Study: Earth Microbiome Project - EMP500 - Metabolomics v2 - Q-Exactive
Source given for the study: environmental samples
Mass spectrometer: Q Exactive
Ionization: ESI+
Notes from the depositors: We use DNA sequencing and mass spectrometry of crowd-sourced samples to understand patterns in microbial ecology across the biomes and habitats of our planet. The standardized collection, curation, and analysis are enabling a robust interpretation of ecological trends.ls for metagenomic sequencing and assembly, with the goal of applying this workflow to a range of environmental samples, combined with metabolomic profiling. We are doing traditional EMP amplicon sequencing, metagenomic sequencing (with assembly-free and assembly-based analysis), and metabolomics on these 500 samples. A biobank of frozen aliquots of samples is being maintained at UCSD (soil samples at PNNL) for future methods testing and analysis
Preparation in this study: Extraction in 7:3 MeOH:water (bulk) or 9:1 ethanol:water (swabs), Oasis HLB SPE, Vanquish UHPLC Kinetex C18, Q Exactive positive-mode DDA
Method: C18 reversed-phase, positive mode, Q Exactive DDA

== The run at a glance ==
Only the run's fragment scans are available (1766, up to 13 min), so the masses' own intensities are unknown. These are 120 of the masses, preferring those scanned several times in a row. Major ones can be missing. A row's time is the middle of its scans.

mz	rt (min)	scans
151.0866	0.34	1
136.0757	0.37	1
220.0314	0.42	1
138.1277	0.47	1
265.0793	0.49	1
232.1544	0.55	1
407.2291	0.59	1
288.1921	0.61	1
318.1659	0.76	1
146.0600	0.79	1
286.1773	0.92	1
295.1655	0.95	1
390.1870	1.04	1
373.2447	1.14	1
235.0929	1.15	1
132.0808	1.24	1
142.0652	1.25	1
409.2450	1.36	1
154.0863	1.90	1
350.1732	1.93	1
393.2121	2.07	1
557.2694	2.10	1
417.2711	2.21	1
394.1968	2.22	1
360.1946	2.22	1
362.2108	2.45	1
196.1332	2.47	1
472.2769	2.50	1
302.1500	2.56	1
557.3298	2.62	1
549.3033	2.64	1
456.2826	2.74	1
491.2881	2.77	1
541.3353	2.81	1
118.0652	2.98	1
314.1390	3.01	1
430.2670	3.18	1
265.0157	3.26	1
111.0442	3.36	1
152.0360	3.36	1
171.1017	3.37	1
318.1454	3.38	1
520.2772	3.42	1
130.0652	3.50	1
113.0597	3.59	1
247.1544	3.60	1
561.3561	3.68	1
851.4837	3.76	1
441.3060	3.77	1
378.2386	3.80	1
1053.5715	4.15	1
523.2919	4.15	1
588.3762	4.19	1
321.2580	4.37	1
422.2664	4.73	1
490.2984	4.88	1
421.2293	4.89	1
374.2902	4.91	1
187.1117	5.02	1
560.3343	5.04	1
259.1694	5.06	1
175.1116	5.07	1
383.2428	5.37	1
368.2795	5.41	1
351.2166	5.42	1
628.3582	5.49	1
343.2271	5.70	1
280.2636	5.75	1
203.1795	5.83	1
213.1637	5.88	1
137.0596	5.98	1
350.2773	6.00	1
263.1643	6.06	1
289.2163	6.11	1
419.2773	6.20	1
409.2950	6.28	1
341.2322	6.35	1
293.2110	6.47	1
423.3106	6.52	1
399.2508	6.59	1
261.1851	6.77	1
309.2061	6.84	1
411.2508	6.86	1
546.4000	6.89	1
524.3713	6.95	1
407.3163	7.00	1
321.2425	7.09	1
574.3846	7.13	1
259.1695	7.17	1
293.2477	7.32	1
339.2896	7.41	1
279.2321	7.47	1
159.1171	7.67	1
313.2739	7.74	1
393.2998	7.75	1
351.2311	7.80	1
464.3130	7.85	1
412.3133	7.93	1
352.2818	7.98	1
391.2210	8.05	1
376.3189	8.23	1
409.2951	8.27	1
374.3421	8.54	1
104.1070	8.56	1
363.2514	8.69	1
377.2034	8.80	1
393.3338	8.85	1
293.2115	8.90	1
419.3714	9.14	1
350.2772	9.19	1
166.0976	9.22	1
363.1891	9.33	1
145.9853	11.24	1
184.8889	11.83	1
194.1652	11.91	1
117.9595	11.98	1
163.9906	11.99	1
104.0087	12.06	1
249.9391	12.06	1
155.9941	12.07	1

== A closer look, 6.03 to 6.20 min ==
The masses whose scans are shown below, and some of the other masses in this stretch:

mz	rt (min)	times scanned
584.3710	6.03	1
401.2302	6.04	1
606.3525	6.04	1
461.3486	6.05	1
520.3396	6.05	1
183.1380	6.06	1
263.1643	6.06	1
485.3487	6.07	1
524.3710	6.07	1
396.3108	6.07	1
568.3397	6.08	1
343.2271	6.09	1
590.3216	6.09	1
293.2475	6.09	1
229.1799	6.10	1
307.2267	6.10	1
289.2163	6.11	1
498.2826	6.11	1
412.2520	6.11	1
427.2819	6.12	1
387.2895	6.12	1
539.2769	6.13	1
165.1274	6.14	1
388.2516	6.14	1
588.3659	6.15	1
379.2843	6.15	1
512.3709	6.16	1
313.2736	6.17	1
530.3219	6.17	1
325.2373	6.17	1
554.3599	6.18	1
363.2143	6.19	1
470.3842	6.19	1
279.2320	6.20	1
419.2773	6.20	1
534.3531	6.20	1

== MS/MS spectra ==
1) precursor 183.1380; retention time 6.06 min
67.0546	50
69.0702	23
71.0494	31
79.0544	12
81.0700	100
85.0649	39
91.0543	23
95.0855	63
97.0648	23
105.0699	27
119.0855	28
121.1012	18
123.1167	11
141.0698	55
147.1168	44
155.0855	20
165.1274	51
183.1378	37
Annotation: Ion C11H19O2+, likely [M+H]+ of C11H18O2; structure open. Confidence 0.72.
Annotated peaks: 183.1378 = C11H19O2+ precursor; 165.1274 = C11H17O+; 147.1168 = C11H15+; 123.1167 = C9H15+; 121.1012 = C9H13+; 119.0855 = C9H11+; 105.0699 = C8H9+; 97.0648 = C6H9O+; 95.0855 = C7H11+; 91.0543 = C7H7+; 85.0649 = C5H9O+; 81.0700 = C6H9+; 79.0544 = C6H7+; 71.0494 = C4H7O+; 69.0702 = C5H9+; 67.0546 = C5H7+

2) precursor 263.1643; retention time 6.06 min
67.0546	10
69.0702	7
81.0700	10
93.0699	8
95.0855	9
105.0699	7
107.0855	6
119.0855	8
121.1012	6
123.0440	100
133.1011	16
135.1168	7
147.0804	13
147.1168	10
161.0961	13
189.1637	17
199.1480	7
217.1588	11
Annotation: Composition C16H23O3+; not identified further. Confidence 0.99.
Annotated peaks: 217.1588 = C15H21O+; 199.1480 = C15H19+; 189.1637 = C14H21+; 161.0961 = C11H13O+; 147.1168 = C11H15+; 147.0804 = C10H11O+; 135.1168 = C10H15+; 133.1011 = C10H13+; 123.0440 = C7H7O2+; 121.1012 = C9H13+; 119.0855 = C9H11+; 107.0855 = C8H11+; 105.0699 = C8H9+; 95.0855 = C7H11+; 93.0699 = C7H9+; 81.0700 = C6H9+; 69.0702 = C5H9+; 67.0546 = C5H7+

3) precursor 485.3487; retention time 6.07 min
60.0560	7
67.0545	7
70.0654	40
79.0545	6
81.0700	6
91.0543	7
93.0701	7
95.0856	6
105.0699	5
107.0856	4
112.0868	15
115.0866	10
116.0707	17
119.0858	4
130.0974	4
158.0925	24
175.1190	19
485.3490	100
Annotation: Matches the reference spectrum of FA 22:6 amide of arginine: C28H44N4O3, ion [M+H]+. (N-acyl amide).
Annotated peaks: 485.3490 = C28H45N4O3+ precursor; 175.1190 = C6H15N4O2+; 158.0925 = C6H12N3O2+; 130.0974 = C5H12N3O+; 119.0858 = C9H11+; 116.0707 = C5H10NO2+; 115.0866 = C5H11N2O+; 112.0868 = C5H10N3+; 107.0856 = C8H11+; 105.0699 = C8H9+; 95.0856 = C7H11+; 93.0701 = C7H9+; 91.0543 = C7H7+; 81.0700 = C6H9+; 79.0545 = C6H7+; 70.0654 = C4H8N+; 67.0545 = C5H7+

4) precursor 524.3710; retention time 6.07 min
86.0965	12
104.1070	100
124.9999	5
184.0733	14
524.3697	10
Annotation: Composition C26H55NO7P+; not identified further. Confidence 1.00. Likely class: Glycerophospholipids.
Annotated peaks: 524.3697 = C26H55NO7P+ precursor; 184.0733 = C5H15NO4P+; 124.9999 = C2H6O4P+; 104.1070 = C5H14NO+; 86.0965 = C5H12N+

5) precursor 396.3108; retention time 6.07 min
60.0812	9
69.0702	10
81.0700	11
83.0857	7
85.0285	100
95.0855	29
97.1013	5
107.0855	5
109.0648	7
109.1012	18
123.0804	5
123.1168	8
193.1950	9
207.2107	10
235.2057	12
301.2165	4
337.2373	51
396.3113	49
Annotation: [M+H]+ of CAR 16:2, C23H41NO4 (rule-based lipid annotation).
Annotated peaks: 396.3113 = C23H42NO4+ precursor; 337.2373 = C20H33O4+; 301.2165 = C20H29O2+; 235.2057 = C16H27O+; 207.2107 = C15H27+; 193.1950 = C14H25+; 123.1168 = C9H15+; 123.0804 = C8H11O+; 109.1012 = C8H13+; 109.0648 = C7H9O+; 107.0855 = C8H11+; 97.1013 = C7H13+; 95.0855 = C7H11+; 85.0285 = C4H5O2+; 83.0857 = C6H11+; 81.0700 = C6H9+; 69.0702 = C5H9+; 60.0812 = C3H10N+

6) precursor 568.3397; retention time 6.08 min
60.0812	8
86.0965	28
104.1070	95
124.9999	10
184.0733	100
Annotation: LPC 22:6, C30H50NO7P, [M+H]+; lysophosphatidylcholine by its class-specific fragments.
Annotated peaks: 184.0733 = C5H15NO4P+; 124.9999 = C2H6O4P+; 104.1070 = C5H14NO+; 86.0965 = C5H12N+; 60.0812 = C3H10N+

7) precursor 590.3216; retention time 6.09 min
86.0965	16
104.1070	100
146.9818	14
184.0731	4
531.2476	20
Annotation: Appears at about the same time as scan 6, and the two masses fit one molecule, C30H50NO7P, as [M+H]+ there and [M+Na]+ here. A weak lead: LPC 22:6, C30H50NO7P, [M+Na]+. Confidence 0.69.
Annotated peaks: 531.2476 = C27H41NaO7P+; 146.9818 = C2H5NaO4P+; 104.1070 = C5H14NO+; 86.0965 = C5H12N+

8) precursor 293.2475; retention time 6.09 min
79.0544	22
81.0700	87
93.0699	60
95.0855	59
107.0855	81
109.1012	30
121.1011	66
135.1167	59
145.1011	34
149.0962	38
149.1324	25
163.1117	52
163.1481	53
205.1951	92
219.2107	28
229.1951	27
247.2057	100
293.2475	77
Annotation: A weak lead: FA 17:3 ethyl ester, C19H32O2, [M+H]+. Confidence 0.54.
Annotated peaks: 293.2475 = C19H33O2+ precursor; 247.2057 = C17H27O+; 229.1951 = C17H25+; 219.2107 = C16H27+; 205.1951 = C15H25+; 163.1481 = C12H19+; 163.1117 = C11H15O+; 149.1324 = C11H17+; 149.0962 = C10H13O+; 145.1011 = C11H13+; 135.1167 = C10H15+; 121.1011 = C9H13+; 109.1012 = C8H13+; 107.0855 = C8H11+; 95.0855 = C7H11+; 93.0699 = C7H9+; 81.0700 = C6H9+; 79.0544 = C6H7+

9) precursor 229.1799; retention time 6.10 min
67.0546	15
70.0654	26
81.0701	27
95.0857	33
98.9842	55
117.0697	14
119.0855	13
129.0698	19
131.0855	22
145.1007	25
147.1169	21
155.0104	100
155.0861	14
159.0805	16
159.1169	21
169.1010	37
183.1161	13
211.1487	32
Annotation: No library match. Formula: undetermined. By mass alone: 95.0857 C7H11+, 81.0701 C6H9+, 67.0546 C5H7+.

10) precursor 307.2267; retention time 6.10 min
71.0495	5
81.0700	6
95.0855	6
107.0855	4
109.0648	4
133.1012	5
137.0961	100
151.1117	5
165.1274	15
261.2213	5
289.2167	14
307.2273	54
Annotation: Composition C19H31O3+; not identified further. Confidence 0.99.
Annotated peaks: 307.2273 = C19H31O3+ precursor; 289.2167 = C19H29O2+; 261.2213 = C18H29O+; 165.1274 = C11H17O+; 151.1117 = C10H15O+; 137.0961 = C9H13O+; 133.1012 = C10H13+; 109.0648 = C7H9O+; 107.0855 = C8H11+; 95.0855 = C7H11+; 81.0700 = C6H9+; 71.0495 = C4H7O+

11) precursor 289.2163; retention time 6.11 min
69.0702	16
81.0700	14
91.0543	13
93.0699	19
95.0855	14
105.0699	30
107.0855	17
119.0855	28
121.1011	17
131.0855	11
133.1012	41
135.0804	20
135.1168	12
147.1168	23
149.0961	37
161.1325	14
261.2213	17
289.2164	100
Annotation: Composition C19H29O2+; not identified further. Confidence 1.00.
Annotated peaks: 289.2164 = C19H29O2+ precursor; 261.2213 = C18H29O+; 161.1325 = C12H17+; 149.0961 = C10H13O+; 147.1168 = C11H15+; 135.1168 = C10H15+; 135.0804 = C9H11O+; 133.1012 = C10H13+; 131.0855 = C10H11+; 121.1011 = C9H13+; 119.0855 = C9H11+; 107.0855 = C8H11+; 105.0699 = C8H9+; 95.0855 = C7H11+; 93.0699 = C7H9+; 91.0543 = C7H7+; 81.0700 = C6H9+; 69.0702 = C5H9+

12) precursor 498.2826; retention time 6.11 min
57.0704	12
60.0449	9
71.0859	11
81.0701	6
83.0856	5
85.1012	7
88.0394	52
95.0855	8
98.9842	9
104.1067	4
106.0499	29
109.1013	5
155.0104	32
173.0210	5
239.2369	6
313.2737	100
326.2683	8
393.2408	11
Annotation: A weak lead: LPS 16:0, C22H44NO9P, [M+H]+. Confidence 0.61.
Annotated peaks: 393.2408 = C19H38O6P+; 326.2683 = C19H36NO3+; 313.2737 = C19H37O3+; 239.2369 = C16H31O+; 173.0210 = C3H10O6P+; 155.0104 = C3H8O5P+; 109.1013 = C8H13+; 106.0499 = C3H8NO3+; 104.1067 = C5H14NO+; 98.9842 = H4O4P+; 95.0855 = C7H11+; 88.0394 = C3H6NO2+; 85.1012 = C6H13+; 83.0856 = C6H11+; 81.0701 = C6H9+; 71.0859 = C5H11+; 60.0449 = C2H6NO+; 57.0704 = C4H9+

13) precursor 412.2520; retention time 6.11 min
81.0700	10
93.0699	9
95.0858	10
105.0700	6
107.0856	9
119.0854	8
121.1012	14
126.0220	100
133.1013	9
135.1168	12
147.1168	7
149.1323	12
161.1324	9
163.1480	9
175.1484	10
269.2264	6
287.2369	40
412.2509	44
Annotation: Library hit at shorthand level: FA 20:4 amide of taurine | C22H37NO4S | [M+H]+. Belongs to N-acyl amide.
Annotated peaks: 412.2509 = C22H38NO4S+ precursor; 287.2369 = C20H31O+; 269.2264 = C20H29+; 175.1484 = C13H19+; 163.1480 = C12H19+; 161.1324 = C12H17+; 149.1323 = C11H17+; 147.1168 = C11H15+; 135.1168 = C10H15+; 133.1013 = C10H13+; 126.0220 = C2H8NO3S+; 121.1012 = C9H13+; 119.0854 = C9H11+; 107.0856 = C8H11+; 105.0700 = C8H9+; 95.0858 = C7H11+; 93.0699 = C7H9+; 81.0700 = C6H9+

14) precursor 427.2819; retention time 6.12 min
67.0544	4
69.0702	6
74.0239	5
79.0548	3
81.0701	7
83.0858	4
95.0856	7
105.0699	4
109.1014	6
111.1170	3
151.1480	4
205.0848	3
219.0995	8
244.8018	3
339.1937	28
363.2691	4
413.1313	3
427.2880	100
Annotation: Tentative composition C25H40NaO4+. Confidence 0.57.
Annotated peaks: 339.1937 = C20H28NaO3+; 219.0995 = C11H16NaO3+; 151.1480 = C11H19+; 111.1170 = C8H15+; 109.1014 = C8H13+; 105.0699 = C8H9+; 95.0856 = C7H11+; 83.0858 = C6H11+; 81.0701 = C6H9+; 79.0548 = C6H7+; 69.0702 = C5H9+; 67.0544 = C5H7+

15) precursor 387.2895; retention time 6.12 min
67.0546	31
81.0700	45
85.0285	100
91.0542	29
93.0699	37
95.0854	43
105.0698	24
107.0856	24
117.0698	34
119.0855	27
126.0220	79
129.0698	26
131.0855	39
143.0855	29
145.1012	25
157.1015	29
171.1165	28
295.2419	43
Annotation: Composition C25H39O3+; not identified further. Confidence 0.98.
Annotated peaks: 295.2419 = C22H31+; 171.1165 = C13H15+; 157.1015 = C12H13+; 145.1012 = C11H13+; 143.0855 = C11H11+; 131.0855 = C10H11+; 129.0698 = C10H9+; 119.0855 = C9H11+; 117.0698 = C9H9+; 107.0856 = C8H11+; 105.0698 = C8H9+; 95.0854 = C7H11+; 93.0699 = C7H9+; 91.0542 = C7H7+; 85.0285 = C4H5O2+; 81.0700 = C6H9+; 67.0546 = C5H7+

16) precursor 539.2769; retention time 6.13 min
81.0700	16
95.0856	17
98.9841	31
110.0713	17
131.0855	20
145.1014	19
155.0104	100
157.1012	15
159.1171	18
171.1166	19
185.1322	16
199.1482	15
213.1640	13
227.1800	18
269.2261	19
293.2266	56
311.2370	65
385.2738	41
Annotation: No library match. Formula: undetermined. By mass alone: 171.1166 C13H15+, 159.1171 C12H15+, 157.1012 C12H13+, 145.1014 C11H13+, 131.0855 C10H11+, 110.0713 C5H8N3+, 95.0856 C7H11+, 81.0700 C6H9+.

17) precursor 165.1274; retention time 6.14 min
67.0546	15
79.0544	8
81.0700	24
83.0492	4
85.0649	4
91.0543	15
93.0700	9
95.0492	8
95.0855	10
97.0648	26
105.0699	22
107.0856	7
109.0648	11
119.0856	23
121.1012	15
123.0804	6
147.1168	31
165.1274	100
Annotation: Appears at about the same time as scan 1, and the two masses fit one molecule, C11H18O2, as [M+H]+ there and [M+H-H2O]+ here. That would make the ion C11H17O+.
Annotated peaks: 165.1274 = C11H17O+ precursor; 147.1168 = C11H15+; 123.0804 = C8H11O+; 121.1012 = C9H13+; 119.0856 = C9H11+; 109.0648 = C7H9O+; 107.0856 = C8H11+; 105.0699 = C8H9+; 97.0648 = C6H9O+; 95.0855 = C7H11+; 95.0492 = C6H7O+; 93.0700 = C7H9+; 91.0543 = C7H7+; 85.0649 = C5H9O+; 83.0492 = C5H7O+; 81.0700 = C6H9+; 79.0544 = C6H7+; 67.0546 = C5H7+

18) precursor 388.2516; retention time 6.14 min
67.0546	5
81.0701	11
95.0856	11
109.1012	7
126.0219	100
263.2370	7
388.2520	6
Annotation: Likely the lipid FA 18:2 amide of taurine (C20H37NO4S, [M+H]+). Confidence 0.83.
Annotated peaks: 388.2520 = C20H38NO4S+ precursor; 263.2370 = C18H31O+; 126.0219 = C2H8NO3S+; 109.1012 = C8H13+; 95.0856 = C7H11+; 81.0701 = C6H9+; 67.0546 = C5H7+

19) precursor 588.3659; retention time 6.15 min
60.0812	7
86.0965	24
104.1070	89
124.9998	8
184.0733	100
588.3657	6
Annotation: [M+H]+ of PC 22:3, C30H54NO8P. Confidence 0.95.
Annotated peaks: 588.3657 = C30H55NO8P+ precursor; 184.0733 = C5H15NO4P+; 124.9998 = C2H6O4P+; 104.1070 = C5H14NO+; 86.0965 = C5H12N+; 60.0812 = C3H10N+

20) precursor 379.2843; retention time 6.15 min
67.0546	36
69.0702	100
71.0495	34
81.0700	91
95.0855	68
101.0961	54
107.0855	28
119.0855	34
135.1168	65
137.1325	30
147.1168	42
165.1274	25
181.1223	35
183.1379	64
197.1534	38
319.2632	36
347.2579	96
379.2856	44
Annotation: Composition C23H39O4+; not identified further. Confidence 0.99.
Annotated peaks: 379.2856 = C23H39O4+ precursor; 347.2579 = C22H35O3+; 319.2632 = C21H35O2+; 197.1534 = C12H21O2+; 183.1379 = C11H19O2+; 181.1223 = C11H17O2+; 165.1274 = C11H17O+; 147.1168 = C11H15+; 137.1325 = C10H17+; 135.1168 = C10H15+; 119.0855 = C9H11+; 107.0855 = C8H11+; 101.0961 = C6H13O+; 95.0855 = C7H11+; 81.0700 = C6H9+; 71.0495 = C4H7O+; 69.0702 = C5H9+; 67.0546 = C5H7+

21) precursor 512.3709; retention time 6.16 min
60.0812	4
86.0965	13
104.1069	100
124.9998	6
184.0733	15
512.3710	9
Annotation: Composition C25H55NO7P+; not identified further. Confidence 0.99. Likely class: Glycerophospholipids.
Annotated peaks: 512.3710 = C25H55NO7P+ precursor; 184.0733 = C5H15NO4P+; 124.9998 = C2H6O4P+; 104.1069 = C5H14NO+; 86.0965 = C5H12N+; 60.0812 = C3H10N+

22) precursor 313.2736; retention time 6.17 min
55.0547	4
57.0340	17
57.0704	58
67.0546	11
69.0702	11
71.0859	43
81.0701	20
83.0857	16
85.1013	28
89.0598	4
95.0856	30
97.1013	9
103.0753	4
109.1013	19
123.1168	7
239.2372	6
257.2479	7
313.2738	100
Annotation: Composition C19H37O3+; not identified further. Confidence 1.00. Likely class: Glycerolipids.
Annotated peaks: 313.2738 = C19H37O3+ precursor; 257.2479 = C16H33O2+; 239.2372 = C16H31O+; 123.1168 = C9H15+; 109.1013 = C8H13+; 103.0753 = C5H11O2+; 97.1013 = C7H13+; 95.0856 = C7H11+; 85.1013 = C6H13+; 83.0857 = C6H11+; 81.0701 = C6H9+; 71.0859 = C5H11+; 69.0702 = C5H9+; 67.0546 = C5H7+; 57.0704 = C4H9+; 57.0340 = C3H5O+; 55.0547 = C4H7+

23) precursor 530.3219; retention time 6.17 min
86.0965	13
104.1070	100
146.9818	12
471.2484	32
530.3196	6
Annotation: A weak lead: LPC 17:1, C25H50NO7P, [M+Na]+. Confidence 0.66.
Annotated peaks: 530.3196 = C25H50NNaO7P+ precursor; 471.2484 = C22H41NaO7P+; 146.9818 = C2H5NaO4P+; 104.1070 = C5H14NO+; 86.0965 = C5H12N+

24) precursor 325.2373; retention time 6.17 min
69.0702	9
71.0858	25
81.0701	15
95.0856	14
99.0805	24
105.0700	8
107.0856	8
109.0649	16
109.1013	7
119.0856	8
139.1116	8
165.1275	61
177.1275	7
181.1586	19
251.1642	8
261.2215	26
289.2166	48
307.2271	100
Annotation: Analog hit: FA 18:2;O | [M+H]+ | delta +27.9949 | +CO. Ion C19H33O4+, neutral C19H32O4. The link is tentative.
Annotated peaks: 307.2271 = C19H31O3+; 289.2166 = C19H29O2+; 261.2215 = C18H29O+; 251.1642 = C15H23O3+; 181.1586 = C12H21O+; 177.1275 = C12H17O+; 165.1275 = C11H17O+; 139.1116 = C9H15O+; 119.0856 = C9H11+; 109.1013 = C8H13+; 109.0649 = C7H9O+; 107.0856 = C8H11+; 105.0700 = C8H9+; 99.0805 = C6H11O+; 95.0856 = C7H11+; 81.0701 = C6H9+

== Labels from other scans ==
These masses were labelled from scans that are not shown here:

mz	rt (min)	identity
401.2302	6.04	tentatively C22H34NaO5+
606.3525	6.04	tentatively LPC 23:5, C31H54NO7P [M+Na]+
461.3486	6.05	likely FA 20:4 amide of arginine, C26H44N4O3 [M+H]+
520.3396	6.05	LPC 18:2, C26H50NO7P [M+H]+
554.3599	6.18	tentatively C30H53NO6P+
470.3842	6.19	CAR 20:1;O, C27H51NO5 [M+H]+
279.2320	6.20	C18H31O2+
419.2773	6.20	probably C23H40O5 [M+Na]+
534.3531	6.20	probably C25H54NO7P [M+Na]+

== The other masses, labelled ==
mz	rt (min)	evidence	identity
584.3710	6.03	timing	probably [M+H]+ of the molecule that gives 606.3525 (tentatively LPC 23:5)
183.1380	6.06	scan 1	probably C11H18O2 [M+H]+
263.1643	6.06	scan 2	C16H23O3+
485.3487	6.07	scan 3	putatively FA 22:6 amide of arginine, C28H44N4O3 [M+H]+
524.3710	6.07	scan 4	C26H55NO7P+
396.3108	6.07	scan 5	CAR 16:2, C23H41NO4 [M+H]+
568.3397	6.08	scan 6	LPC 22:6, C30H50NO7P [M+H]+
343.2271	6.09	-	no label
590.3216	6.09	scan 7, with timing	probably [M+Na]+ of the molecule that gives 568.3397 (LPC 22:6)
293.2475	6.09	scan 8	tentatively FA 17:3 ethyl ester, C19H32O2 [M+H]+
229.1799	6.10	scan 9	no label
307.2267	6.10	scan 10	C19H31O3+
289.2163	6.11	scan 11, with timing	probably [M+H-2H2O]+ of the molecule that gives 325.2373 (C19H32O4)
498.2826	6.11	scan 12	tentatively LPS 16:0, C22H44NO9P [M+H]+
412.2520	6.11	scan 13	putatively FA 20:4 amide of taurine, C22H37NO4S [M+H]+
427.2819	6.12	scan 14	tentatively C25H40NaO4+
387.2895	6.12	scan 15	C25H39O3+
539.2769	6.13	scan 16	no label
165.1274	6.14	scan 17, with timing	probably [M+H-H2O]+ of the molecule that gives 183.1380 (C11H18O2)
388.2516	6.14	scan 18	likely FA 18:2 amide of taurine, C20H37NO4S [M+H]+
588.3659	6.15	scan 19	PC 22:3, C30H54NO8P [M+H]+
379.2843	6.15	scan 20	C23H39O4+
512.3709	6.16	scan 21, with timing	probably [M+H]+ of the molecule that gives 534.3531 (C25H54NO7P)
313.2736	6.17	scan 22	C19H37O3+
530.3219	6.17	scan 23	tentatively LPC 17:1, C25H50NO7P [M+Na]+, often an added standard
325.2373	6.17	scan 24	probably C19H32O4 [M+H]+
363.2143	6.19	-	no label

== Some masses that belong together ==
- At 6.04 min, 2 masses probably come from one molecule, tentatively LPC 23:5 (C31H54NO7P): 606.3525 [M+Na]+ and 584.3710 [M+H]+.
- At 6.06 min, 2 masses probably come from one molecule, C11H18O2: 183.1380 [M+H]+ and 165.1274 [M+H-H2O]+.
- At 6.08 min, 2 masses probably come from one molecule, LPC 22:6 (C30H50NO7P): 568.3397 [M+H]+ and 590.3216 [M+Na]+.
- At 6.17 min, 2 masses probably come from one molecule, C19H32O4: 325.2373 [M+H]+ and 289.2163 [M+H-2H2O]+.
- At 6.20 min, 2 masses probably come from one molecule, C25H54NO7P: 534.3531 [M+Na]+ and 512.3709 [M+H]+.